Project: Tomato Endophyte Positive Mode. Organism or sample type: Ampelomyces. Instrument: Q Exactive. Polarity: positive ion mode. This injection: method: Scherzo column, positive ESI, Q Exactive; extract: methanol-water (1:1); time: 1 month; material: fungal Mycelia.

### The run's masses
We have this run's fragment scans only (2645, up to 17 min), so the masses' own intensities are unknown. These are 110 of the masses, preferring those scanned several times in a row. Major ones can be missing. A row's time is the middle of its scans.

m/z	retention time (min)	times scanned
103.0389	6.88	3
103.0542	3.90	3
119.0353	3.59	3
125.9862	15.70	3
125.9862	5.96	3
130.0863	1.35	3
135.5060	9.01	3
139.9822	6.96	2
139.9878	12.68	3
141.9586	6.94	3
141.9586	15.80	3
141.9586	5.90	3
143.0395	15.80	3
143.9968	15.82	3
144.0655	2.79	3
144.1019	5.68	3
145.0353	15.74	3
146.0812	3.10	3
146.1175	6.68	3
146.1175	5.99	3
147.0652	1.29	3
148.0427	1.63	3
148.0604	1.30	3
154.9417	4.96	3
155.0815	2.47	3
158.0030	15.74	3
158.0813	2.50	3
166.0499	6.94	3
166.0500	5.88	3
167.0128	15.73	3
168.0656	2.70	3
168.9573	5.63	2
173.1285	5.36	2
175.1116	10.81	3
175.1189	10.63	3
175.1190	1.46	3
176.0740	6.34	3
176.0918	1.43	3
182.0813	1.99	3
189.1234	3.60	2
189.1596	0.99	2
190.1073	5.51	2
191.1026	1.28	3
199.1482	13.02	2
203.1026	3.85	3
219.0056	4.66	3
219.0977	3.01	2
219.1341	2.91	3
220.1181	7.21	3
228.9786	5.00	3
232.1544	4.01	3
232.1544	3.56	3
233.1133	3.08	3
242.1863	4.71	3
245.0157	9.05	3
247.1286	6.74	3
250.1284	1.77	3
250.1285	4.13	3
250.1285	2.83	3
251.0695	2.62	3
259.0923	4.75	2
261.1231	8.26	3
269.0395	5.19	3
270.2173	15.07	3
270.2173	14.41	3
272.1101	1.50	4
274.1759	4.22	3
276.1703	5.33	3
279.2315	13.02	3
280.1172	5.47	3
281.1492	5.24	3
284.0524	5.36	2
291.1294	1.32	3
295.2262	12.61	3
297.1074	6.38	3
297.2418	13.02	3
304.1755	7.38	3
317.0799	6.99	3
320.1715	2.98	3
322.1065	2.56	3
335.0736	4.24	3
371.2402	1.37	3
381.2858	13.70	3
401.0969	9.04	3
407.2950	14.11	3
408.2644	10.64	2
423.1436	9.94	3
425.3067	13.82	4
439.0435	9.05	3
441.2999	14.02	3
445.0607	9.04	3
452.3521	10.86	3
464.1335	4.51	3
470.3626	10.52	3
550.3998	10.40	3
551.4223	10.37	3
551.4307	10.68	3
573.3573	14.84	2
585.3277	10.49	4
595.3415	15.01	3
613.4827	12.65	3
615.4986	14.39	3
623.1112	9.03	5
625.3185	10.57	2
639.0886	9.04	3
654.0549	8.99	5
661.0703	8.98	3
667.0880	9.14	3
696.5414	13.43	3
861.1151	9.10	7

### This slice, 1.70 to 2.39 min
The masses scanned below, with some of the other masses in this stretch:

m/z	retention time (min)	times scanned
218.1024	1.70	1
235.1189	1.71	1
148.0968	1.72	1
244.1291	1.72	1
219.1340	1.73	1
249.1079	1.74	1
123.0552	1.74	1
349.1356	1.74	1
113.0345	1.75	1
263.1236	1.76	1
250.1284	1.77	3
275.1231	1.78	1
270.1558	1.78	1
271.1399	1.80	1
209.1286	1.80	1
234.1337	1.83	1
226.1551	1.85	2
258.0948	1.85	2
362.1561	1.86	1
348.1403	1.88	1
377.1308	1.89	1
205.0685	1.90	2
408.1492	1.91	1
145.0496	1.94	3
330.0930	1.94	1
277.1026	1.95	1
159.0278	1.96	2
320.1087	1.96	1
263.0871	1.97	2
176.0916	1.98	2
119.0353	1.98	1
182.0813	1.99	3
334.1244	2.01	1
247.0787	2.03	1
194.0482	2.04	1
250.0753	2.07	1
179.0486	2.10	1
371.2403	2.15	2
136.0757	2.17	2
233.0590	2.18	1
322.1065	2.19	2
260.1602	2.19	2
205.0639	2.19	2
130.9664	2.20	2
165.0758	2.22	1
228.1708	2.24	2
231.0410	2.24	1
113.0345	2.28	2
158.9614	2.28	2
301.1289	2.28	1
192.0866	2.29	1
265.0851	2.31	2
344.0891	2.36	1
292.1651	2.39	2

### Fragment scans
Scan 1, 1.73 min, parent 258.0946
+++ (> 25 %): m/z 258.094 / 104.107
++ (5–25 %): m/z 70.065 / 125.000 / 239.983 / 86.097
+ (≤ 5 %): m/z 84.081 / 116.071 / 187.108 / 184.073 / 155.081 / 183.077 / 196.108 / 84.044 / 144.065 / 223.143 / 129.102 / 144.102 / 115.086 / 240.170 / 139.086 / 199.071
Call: Best ion formula, uncertain: C9H17NNaO6+. Another ion of the same compound would help confirm this.

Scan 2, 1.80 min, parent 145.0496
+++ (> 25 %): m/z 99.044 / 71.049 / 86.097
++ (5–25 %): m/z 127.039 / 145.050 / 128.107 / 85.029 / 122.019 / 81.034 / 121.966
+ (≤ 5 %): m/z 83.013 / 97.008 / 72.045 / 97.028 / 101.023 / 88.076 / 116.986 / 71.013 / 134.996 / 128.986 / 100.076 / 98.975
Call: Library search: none. No confident formula. Mass differences fit H2O to 127.039, CH2O2 to 99.044, C2H4O2 to 85.029, C2H2O3 to 71.049. By mass alone: 127.039 C6H7O3+, 99.044 C5H7O2+, 85.029 C4H5O2+, 81.034 C5H5O+, 71.049 C4H7O+.

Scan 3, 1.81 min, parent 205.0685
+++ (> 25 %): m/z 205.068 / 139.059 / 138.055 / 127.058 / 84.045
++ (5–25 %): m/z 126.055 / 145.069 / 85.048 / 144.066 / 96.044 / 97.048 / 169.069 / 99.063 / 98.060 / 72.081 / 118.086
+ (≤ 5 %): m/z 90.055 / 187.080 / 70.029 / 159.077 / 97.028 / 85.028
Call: Best ion formula, uncertain: C6H14NaO6+. The call may need more than this one scan.

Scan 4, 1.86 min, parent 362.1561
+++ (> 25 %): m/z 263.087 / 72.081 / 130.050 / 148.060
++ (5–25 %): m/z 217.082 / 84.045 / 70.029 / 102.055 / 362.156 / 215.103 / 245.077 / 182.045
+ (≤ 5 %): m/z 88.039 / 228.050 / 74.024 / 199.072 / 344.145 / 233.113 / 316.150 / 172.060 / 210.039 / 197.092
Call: Peaks explained: 263.087 C9H15N2O7+, 130.050 C5H8NO3+, 72.081 C4H10N+. [M+H]+ of C14H23N3O8; a weak lead is Val-Asp-Glu, CC(C)C(N)C(=O)NC(CC(=O)O)C(=O)NC(CCC(=O)O)C(=O)O or something close to it.
Ranked candidates for C14H23N3O8 [M+H]+:
  Val-Asp-Glu, CC(C)C(N)C(=O)NC(CC(=O)O)C(=O)NC(CCC(=O)O)C(=O)O: 26%
  CC(C)C(N)C(=O)NC(CC(=O)NC(CCC(=O)O)C(=O)O)C(=O)O (in silico): 4%
  none of these: 70%

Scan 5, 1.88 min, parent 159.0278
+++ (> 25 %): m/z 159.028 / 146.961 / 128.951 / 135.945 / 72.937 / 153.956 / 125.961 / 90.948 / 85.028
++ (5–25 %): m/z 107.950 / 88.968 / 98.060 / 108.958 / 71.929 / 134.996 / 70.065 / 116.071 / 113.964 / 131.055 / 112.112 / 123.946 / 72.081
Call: Likely inorganic or metal-containing ion.

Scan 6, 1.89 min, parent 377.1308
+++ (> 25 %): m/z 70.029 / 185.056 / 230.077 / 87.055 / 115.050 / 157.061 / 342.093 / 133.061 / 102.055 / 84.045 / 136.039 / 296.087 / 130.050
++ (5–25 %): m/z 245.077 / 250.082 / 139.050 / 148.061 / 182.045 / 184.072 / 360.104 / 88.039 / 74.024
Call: Fragments: 230.077 C8H12N3O5+, 185.056 C7H9N2O4+, 70.029 C3H4NO+. Likely formula C13H20N4O9 ([M+H]+, ion C13H21N4O9+).
Ranked candidates for C13H20N4O9 [M+H]+:
  Asp-Glu-Asn, NC(=O)CC(NC(=O)C(CCC(=O)O)NC(=O)C(N)CC(=O)O)C(=O)O: 19%
  Asn-Glu-Asp, NC(=O)CC(N)C(=O)NC(CCC(=O)O)C(=O)NC(CC(=O)O)C(=O)O: 16%
  Glu-Asp-Asn, NC(=O)CC(NC(=O)C(CC(=O)O)NC(=O)C(N)CCC(=O)O)C(=O)O: 8%
  Asp-Asn-Glu, NC(=O)CC(NC(=O)C(N)CC(=O)O)C(=O)NC(CCC(=O)O)C(=O)O: 8%
  Glu-Asn-Asp, NC(=O)CC(NC(=O)C(N)CCC(=O)O)C(=O)NC(CC(=O)O)C(=O)O: 5%
  none of these: 44%

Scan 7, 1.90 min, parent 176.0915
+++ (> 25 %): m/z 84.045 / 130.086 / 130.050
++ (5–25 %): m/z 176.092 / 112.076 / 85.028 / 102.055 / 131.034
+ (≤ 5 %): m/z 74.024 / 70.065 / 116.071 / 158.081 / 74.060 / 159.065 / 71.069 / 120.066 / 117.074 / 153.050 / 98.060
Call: Fragment formulas: 130.086 C6H12NO2+, 130.050 C5H8NO3+, 112.076 C6H10NO+, 102.055 C4H8NO2+, 85.028 C4H5O2+, 84.045 C4H6NO+. [M+H]+ of C7H13NO4, probably Poly(gamma-ethyl L-glutamate), CCOC(=O)CCC(N)C(=O)O. Class: Carboxylic acids and derivatives.
Ranked candidates for C7H13NO4 [M+H]+:
  Poly(gamma-ethyl L-glutamate), CCOC(=O)CCC(N)C(=O)O: 76%
  none of these: 24%

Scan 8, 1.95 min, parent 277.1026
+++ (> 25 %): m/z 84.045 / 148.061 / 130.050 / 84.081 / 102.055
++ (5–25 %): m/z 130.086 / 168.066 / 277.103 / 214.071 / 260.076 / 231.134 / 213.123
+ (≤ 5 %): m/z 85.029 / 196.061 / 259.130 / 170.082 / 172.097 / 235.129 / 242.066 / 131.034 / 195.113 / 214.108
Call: Assigned ions: 148.061 C5H10NO4+, 130.086 C6H12NO2+, 130.050 C5H8NO3+, 102.055 C4H8NO2+, 84.081 C5H10N+, 84.045 C4H6NO+. [M+H]+ of C10H16N2O7, probably .gamma.-Glutamyl-L-glutamic Acid, NC(CCC(=O)NC(CCC(=O)O)C(=O)O)C(=O)O. Class: Carboxylic acids and derivatives.
Ranked candidates for C10H16N2O7 [M+H]+:
  .gamma.-Glutamyl-L-glutamic Acid, NC(CCC(=O)NC(CCC(=O)O)C(=O)O)C(=O)O: 81%
  Glu-glu, NC(CCC(=O)O)C(=O)NC(CCC(=O)O)C(=O)O: 5%
  none of these: 14%

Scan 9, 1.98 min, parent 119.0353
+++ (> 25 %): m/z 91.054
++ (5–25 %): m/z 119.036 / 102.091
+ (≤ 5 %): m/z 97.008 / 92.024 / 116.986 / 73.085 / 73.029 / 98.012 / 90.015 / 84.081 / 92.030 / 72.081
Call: Best ion formula, uncertain: C5H3N4+. Another ion of the same compound would help confirm this.

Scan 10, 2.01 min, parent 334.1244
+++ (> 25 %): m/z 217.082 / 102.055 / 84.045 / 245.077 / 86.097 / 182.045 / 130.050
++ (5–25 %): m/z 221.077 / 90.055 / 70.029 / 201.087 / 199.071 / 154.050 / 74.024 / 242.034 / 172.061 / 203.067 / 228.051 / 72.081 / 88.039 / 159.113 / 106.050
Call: Assigned ions: 217.082 C8H13N2O5+, 102.055 C4H8NO2+, 84.045 C4H6NO+. [M+H]+ of C12H19N3O8; a weak lead is Asp-Glu-Ala, CC(NC(=O)C(CCC(=O)O)NC(=O)C(N)CC(=O)O)C(=O)O or something close to it.

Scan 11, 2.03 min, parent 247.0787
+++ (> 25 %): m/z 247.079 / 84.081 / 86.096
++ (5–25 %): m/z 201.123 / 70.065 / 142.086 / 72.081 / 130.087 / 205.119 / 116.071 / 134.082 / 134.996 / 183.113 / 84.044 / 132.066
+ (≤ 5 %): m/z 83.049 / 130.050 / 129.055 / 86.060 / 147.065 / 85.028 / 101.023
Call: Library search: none. No confident formula. By mass alone: 142.086 C7H12NO2+, 116.071 C5H10NO2+, 84.081 C5H10N+, 72.081 C4H10N+, 70.065 C4H8N+. Often a marker: 84.081 (lysine or pipecolate immonium), 70.065 (proline immonium); isomers are possible.

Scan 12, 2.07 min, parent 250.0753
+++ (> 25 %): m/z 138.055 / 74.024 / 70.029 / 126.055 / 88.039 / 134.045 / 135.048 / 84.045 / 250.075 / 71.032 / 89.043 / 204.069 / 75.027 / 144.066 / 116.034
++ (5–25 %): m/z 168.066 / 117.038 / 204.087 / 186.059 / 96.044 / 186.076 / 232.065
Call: [M+H]+ of C8H12N2O7; a weak lead is Aspartyl-Aspartate, NC(CC(=O)O)C(=O)NC(CC(=O)O)C(=O)O or something close to it. What was isolated is the M+1 isotope of that ion.

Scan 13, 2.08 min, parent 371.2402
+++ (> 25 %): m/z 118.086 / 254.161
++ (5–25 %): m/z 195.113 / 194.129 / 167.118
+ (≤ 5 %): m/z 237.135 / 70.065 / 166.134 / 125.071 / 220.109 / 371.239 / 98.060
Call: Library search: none. Candidate ion formulas, none certain: C16H31N6O4+ 0.27. By mass alone: 167.118 C9H15N2O+, 118.086 C5H12NO2+.

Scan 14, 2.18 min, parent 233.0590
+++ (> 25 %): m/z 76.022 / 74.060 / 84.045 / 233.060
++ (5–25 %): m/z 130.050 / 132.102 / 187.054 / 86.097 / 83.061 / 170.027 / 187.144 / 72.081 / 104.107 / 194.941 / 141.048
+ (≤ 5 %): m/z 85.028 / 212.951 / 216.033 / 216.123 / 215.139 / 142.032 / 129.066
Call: Peaks explained: 130.050 C5H8NO3+, 84.045 C4H6NO+, 76.022 C2H6NS+, 74.060 C3H8NO+. Ion formula C8H13N2O4S+; adduct and structure open. Class: Carboxylic acids and derivatives.

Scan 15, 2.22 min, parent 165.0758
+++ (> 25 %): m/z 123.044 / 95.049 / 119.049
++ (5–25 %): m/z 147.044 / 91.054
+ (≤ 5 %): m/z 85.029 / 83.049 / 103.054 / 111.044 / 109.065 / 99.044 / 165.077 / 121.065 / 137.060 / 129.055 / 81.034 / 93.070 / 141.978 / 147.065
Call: Fragment formulas: 85.029 C4H5O2+, 83.049 C5H7O+. Likely formula C6H12O5 ([M+H]+, ion C6H13O5+). Some main peaks are unassigned, so the spectrum may be mixed.

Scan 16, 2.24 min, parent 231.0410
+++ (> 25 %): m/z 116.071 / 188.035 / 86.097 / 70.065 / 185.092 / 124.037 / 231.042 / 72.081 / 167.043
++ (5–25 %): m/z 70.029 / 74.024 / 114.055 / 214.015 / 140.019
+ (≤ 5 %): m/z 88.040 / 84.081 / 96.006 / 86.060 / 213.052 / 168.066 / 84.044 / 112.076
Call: Peaks explained: 188.035 C5H11NNaO3S+, 116.071 C5H10NO2+, 86.097 C5H12N+. Likely formula C6H12N2O4S ([M+Na]+, ion C6H12N2NaO4S+). Class: Carboxylic acids and derivatives.
Ranked candidates for C6H12N2O4S [M+Na]+:
  CS(=O)CCC(NC(N)=O)C(=O)O (in silico): 14%
  none of these: 86%

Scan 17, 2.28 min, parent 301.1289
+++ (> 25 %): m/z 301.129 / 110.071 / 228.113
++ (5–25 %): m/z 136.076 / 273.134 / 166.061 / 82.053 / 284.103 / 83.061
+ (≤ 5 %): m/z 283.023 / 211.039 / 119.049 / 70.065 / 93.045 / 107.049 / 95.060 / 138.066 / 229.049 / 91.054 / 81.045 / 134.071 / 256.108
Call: Fragments: 284.103 C15H14N3O3+, 273.134 C14H17N4O2+, 228.113 C13H14N3O+, 166.061 C7H8N3O2+, 136.076 C8H10NO+, 110.071 C5H8N3+. Likely formula C15H16N4O3 ([M+H]+, ion C15H17N4O3+). Class: Carboxylic acids and derivatives.
Ranked candidates:
  O=C1NC(Cc2cnc[nH]2)C(=O)NC1Cc1ccc(O)cc1 as [M+H]+ (in silico): 19%
  YH dipeptide, NC(Cc1ccc(O)cc1)C(=O)NC(Cc1cnc[nH]1)C(=O)O as [M+H-H2O]+: 5%
  none of these: 76%

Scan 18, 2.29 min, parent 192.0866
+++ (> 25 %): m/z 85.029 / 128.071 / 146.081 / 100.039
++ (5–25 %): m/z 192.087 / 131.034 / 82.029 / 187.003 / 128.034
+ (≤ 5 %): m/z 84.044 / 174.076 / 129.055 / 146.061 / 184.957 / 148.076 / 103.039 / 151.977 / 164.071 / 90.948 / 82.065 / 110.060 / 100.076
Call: Assigned ions: 146.081 C6H12NO3+, 128.071 C6H10NO2+, 100.039 C4H6NO2+, 85.029 C4H5O2+. Likely formula C7H13NO5 ([M+H]+, ion C7H14NO5+).

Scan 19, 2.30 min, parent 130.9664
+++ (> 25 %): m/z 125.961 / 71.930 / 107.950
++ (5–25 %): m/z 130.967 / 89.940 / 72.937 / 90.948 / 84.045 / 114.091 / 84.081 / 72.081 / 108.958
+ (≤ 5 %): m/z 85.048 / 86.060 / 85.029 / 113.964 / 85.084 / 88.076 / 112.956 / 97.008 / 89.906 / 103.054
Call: Likely inorganic or metal-containing ion.

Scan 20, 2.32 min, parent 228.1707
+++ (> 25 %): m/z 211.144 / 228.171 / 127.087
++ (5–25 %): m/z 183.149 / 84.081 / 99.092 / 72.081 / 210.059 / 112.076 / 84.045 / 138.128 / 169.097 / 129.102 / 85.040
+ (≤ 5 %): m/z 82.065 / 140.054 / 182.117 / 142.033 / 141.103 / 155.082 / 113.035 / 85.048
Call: Peaks explained: 211.144 C11H19N2O2+, 127.087 C6H11N2O+. Ion formula C11H22N3O2+; adduct and structure open. Class: Carboxylic acids and derivatives.
Ranked candidates for C11H21N3O2 [M+H]+:
  3-(4-aminobutyl)-6-propan-2-ylpiperazine-2,5-dione, CC(C)C1NC(=O)C(CCCCN)NC1=O (in silico): 10%
  none of these: 90%

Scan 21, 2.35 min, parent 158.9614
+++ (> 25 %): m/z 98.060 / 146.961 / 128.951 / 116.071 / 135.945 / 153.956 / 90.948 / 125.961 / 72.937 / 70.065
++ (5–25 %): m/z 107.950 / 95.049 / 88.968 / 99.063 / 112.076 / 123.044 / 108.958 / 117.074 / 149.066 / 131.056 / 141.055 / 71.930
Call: Likely salt cluster ion. This scan alone may not settle the call.

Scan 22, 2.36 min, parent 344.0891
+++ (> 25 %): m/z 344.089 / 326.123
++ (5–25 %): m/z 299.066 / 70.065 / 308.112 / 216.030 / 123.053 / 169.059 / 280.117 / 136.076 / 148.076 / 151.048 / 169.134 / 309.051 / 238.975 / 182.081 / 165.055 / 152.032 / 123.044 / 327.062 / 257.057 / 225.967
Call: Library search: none. No confident formula. Mass differences fit NH3 to 327.062, H2O + NH3 to 309.051, HCl to 308.112. By mass alone: 169.134 C9H17N2O+, 136.076 C8H10NO+, 123.044 C7H7O2+, 70.065 C4H8N+. Often a marker: 136.076 (tyrosine immonium), 70.065 (proline immonium); isomers are possible.

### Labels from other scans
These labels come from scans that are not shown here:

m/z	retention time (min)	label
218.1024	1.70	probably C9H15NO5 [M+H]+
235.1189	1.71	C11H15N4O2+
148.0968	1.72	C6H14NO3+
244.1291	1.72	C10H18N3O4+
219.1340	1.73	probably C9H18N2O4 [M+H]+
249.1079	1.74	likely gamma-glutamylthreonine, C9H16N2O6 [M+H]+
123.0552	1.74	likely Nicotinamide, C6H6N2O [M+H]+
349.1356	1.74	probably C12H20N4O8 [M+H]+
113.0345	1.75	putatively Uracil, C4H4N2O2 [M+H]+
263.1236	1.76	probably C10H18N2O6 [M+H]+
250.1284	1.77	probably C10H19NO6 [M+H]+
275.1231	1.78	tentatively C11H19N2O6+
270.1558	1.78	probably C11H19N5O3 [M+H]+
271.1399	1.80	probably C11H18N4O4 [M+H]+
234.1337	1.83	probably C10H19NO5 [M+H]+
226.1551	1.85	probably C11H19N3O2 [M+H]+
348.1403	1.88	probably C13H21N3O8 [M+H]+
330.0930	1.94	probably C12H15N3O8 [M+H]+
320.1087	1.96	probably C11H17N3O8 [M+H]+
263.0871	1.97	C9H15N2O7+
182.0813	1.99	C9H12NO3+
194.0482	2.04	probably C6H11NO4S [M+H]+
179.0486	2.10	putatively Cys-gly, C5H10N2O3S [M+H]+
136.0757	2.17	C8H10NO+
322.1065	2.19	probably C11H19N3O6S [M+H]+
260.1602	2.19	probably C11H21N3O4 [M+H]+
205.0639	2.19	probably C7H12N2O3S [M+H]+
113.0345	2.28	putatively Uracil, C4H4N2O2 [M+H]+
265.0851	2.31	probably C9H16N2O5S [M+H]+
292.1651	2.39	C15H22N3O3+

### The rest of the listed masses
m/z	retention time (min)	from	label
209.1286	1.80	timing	probably [M+H-NH3]+ of the molecule that gives 226.1551 (C11H19N3O2)
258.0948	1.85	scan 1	tentatively C9H17NNaO6+
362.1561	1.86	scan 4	tentatively Val-Asp-Glu or an isomer, C14H23N3O8 [M+H]+
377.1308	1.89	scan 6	probably C13H20N4O9 [M+H]+
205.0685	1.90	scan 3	tentatively C6H14NaO6+
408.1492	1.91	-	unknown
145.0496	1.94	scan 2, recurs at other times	unknown (perhaps background, or a peak's tail)
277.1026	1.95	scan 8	likely .gamma.-Glutamyl-L-glutamic Acid, C10H16N2O7 [M+H]+
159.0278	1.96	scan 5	probably an inorganic or metal-containing ion
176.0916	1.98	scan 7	likely Poly(gamma-ethyl L-glutamate), C7H13NO4 [M+H]+
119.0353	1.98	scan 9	tentatively C5H3N4+
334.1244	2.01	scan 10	tentatively Asp-Glu-Ala or an isomer, C12H19N3O8 [M+H]+
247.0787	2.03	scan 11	unknown
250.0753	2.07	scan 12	perhaps an isotope peak of C8H13N2O7+
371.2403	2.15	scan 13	unknown
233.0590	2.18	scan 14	C8H13N2O4S+
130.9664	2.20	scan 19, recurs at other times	probably an inorganic or metal-containing ion (perhaps background, or a peak's tail)
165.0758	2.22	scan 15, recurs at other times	probably C6H12O5 [M+H]+ (the spectrum may be mixed) (perhaps background, or a peak's tail)
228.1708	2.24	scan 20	C11H22N3O2+
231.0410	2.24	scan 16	probably C6H12N2O4S [M+Na]+
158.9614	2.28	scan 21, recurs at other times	probably a salt cluster ion (perhaps background, or a peak's tail)
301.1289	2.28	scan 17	probably C15H16N4O3 [M+H]+
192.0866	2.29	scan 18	probably C7H13NO5 [M+H]+
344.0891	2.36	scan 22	unknown

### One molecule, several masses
- At 1.85 min, 2 masses probably come from one molecule, C11H19N3O2: 226.1551 [M+H]+ and 209.1286 [M+H-NH3]+.